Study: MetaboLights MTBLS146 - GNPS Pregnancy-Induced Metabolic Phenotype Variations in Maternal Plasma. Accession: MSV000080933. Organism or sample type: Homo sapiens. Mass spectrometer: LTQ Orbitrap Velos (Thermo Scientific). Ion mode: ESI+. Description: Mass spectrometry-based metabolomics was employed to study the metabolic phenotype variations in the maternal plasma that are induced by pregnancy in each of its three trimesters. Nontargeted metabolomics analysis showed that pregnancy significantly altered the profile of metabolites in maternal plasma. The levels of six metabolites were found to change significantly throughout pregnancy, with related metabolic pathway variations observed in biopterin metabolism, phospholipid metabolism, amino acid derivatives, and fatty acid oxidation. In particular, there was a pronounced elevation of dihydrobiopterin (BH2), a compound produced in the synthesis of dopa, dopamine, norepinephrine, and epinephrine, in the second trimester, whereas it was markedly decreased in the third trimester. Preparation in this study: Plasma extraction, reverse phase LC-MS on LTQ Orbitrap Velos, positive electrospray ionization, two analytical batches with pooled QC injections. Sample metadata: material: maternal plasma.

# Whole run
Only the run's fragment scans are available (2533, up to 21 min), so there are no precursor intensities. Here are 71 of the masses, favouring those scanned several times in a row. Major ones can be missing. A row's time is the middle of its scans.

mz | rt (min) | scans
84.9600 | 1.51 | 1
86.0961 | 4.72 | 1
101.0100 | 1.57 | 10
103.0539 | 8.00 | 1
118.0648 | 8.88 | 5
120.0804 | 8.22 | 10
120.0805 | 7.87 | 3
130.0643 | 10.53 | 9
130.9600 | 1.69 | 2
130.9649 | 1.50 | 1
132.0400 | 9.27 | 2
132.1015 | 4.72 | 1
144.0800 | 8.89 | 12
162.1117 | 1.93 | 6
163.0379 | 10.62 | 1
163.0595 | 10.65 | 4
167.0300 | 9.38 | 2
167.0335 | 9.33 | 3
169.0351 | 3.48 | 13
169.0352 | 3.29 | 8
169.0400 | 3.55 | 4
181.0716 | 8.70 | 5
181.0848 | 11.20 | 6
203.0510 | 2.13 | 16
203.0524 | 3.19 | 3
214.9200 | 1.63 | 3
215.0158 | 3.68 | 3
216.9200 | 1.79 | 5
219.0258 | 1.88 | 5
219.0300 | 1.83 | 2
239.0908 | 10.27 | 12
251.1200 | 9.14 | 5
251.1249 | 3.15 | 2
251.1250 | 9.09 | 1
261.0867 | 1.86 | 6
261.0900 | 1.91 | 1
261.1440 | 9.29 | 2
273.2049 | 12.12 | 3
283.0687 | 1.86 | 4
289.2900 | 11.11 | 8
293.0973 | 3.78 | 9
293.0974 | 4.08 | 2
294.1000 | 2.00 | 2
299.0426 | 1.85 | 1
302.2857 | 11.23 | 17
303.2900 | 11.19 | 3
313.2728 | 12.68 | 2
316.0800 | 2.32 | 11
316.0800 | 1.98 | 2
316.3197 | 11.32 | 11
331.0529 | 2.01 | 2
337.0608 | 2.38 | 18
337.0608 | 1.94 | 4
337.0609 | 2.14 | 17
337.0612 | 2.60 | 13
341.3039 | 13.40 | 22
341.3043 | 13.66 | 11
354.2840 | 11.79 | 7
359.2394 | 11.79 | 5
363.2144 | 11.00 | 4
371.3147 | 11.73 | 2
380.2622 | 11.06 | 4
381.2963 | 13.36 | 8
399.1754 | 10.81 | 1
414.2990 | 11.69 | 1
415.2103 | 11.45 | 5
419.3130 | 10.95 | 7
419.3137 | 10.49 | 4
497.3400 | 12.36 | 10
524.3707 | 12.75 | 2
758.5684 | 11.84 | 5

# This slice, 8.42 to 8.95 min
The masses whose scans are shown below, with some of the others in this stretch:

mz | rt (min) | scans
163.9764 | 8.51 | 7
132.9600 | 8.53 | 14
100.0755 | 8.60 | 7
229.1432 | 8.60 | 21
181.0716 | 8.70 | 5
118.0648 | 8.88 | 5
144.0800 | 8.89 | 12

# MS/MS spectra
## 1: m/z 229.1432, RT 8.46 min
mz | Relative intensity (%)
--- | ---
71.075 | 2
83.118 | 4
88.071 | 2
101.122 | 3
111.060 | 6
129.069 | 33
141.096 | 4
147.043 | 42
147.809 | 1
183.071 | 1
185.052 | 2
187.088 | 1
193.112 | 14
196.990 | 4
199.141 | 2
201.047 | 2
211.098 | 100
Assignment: Best ion formula, uncertain: C12H21O4+. A better scan would help confirm this. Much of the strong signal is not assigned to this ion.

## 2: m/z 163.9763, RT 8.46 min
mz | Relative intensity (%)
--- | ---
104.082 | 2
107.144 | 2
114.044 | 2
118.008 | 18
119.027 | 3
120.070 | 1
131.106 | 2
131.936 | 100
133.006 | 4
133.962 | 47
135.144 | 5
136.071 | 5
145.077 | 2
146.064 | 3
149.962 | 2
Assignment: Likely inorganic or metal-containing ion. A better scan would help confirm this. Confidence 0.77.

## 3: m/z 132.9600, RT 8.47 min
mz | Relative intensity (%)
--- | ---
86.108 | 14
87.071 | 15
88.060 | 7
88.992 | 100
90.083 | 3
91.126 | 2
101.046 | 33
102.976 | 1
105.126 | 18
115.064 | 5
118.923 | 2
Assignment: Likely inorganic or metal-containing ion. A better scan would help confirm this. Confidence 0.78.

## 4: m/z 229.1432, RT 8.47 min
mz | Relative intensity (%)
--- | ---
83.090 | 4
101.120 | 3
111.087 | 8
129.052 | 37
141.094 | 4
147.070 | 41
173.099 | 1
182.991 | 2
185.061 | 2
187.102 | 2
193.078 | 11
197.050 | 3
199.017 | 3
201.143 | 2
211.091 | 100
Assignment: Ion formula C12H21O4+; adduct and structure open. A better scan would help confirm this. Much of the strong signal is not assigned to this ion.

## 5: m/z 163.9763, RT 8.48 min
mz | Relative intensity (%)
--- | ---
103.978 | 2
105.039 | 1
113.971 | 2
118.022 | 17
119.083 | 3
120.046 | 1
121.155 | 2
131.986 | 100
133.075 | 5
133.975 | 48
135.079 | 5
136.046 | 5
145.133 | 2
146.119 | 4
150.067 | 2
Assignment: Reads as nickel adduct ion (NiC7H6O+). A better scan would help confirm this. Confidence 0.64.

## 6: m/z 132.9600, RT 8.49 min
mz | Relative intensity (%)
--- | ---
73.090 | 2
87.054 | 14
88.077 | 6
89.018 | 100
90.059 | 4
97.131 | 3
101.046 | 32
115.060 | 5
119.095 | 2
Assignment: Likely inorganic or metal-containing ion. A better scan would help confirm this. Confidence 0.78.

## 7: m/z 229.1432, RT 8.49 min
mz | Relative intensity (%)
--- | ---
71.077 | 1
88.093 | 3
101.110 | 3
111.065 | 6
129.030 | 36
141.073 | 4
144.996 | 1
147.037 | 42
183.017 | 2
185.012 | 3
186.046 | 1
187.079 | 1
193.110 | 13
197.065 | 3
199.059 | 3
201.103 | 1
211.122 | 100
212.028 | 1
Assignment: Best ion formula, uncertain: C12H21O4+. A better scan would help confirm this. Much of the strong signal is not assigned to this ion.

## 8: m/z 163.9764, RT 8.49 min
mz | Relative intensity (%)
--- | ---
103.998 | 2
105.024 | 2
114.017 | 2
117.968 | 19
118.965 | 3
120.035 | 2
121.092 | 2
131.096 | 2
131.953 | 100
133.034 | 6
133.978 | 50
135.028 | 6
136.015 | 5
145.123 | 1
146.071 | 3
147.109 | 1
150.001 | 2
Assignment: Likely inorganic or metal-containing ion. A better scan would help confirm this. Confidence 0.70.

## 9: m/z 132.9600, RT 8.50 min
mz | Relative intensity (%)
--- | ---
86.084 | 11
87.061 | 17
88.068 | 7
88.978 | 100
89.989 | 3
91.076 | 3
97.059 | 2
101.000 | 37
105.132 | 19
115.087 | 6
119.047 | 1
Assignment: Likely inorganic or metal-containing ion. A better scan would help confirm this. Confidence 0.78.

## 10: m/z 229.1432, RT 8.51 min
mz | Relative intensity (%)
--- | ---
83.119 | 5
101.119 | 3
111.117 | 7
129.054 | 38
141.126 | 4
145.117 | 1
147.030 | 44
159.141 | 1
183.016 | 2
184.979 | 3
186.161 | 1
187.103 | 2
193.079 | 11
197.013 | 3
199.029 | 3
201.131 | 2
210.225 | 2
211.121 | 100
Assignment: Best ion formula, uncertain: C12H21O4+. A better scan would help confirm this. Much of the strong signal is not assigned to this ion.

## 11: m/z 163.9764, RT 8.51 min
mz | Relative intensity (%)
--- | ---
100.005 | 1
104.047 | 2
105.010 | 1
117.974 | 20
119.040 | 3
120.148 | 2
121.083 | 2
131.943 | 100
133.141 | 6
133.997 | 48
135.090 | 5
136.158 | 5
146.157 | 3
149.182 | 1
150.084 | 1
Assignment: Likely inorganic or metal-containing ion. A better scan would help confirm this. Confidence 0.71.

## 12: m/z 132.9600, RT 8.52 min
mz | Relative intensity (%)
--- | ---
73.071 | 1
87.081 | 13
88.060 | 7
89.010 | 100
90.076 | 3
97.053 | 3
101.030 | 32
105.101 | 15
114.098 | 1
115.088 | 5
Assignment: Likely inorganic or metal-containing ion. A better scan would help confirm this. Confidence 0.78.

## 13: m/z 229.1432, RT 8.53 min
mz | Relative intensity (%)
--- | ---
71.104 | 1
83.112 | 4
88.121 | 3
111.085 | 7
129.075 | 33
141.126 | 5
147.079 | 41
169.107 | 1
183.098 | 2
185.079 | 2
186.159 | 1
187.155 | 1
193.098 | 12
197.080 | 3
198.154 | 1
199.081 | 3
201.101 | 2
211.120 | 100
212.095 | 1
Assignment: Best ion formula, uncertain: C12H21O4+. A better scan would help confirm this. Much of the strong signal is not assigned to this ion.

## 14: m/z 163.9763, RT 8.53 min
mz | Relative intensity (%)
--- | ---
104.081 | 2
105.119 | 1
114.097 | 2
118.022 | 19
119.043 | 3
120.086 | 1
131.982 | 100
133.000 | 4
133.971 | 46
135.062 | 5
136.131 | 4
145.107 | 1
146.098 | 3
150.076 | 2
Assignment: Likely inorganic or metal-containing ion. A better scan would help confirm this. Confidence 0.68.

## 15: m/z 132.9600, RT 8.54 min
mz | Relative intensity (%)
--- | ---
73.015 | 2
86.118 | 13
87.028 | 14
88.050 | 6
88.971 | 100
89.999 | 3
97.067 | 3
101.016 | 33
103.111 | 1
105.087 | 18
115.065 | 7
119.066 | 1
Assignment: Likely inorganic or metal-containing ion. A better scan would help confirm this. Confidence 0.78.

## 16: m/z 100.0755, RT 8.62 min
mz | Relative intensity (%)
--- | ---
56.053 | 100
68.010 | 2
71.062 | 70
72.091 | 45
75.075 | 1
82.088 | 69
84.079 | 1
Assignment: Best ion formula, uncertain: C5H10NO+. Much of the strong signal is not assigned to this ion.

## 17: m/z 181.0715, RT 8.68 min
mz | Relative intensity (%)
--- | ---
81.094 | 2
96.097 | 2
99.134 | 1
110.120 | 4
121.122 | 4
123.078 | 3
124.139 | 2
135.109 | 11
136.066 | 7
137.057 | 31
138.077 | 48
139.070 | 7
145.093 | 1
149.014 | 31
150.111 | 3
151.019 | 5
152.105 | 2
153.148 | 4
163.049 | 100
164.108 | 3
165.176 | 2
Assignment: Best ion formula, uncertain: C7H9N4O2+. A better scan would help confirm this. Much of the strong signal is not assigned to this ion.

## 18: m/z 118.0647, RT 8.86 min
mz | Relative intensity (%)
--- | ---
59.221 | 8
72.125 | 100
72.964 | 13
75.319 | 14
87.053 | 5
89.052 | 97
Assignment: Best ion formula, uncertain: C8H8N+. A better scan would help confirm this. Much of the strong signal is not assigned to this ion.

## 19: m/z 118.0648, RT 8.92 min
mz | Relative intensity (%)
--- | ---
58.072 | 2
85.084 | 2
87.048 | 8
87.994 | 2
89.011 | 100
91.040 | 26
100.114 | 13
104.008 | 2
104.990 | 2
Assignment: Best ion formula, uncertain: C8H8N+. A better scan would help confirm this. Much of the strong signal is not assigned to this ion.

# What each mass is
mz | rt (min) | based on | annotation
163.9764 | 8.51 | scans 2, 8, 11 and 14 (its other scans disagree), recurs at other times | probably an inorganic or metal-containing ion (perhaps background, or a peak's tail)
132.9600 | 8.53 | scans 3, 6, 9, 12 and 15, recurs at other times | probably an inorganic or metal-containing ion (perhaps background, or a peak's tail)
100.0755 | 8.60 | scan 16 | tentatively C5H10NO+ (the spectrum may be mixed)
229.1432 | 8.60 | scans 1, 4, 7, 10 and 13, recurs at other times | tentatively C12H21O4+ (the spectrum may be mixed) (perhaps background, or a peak's tail)
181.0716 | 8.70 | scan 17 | tentatively C7H9N4O2+ (the spectrum may be mixed)
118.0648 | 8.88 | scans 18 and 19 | tentatively C8H8N+ (the spectrum may be mixed)
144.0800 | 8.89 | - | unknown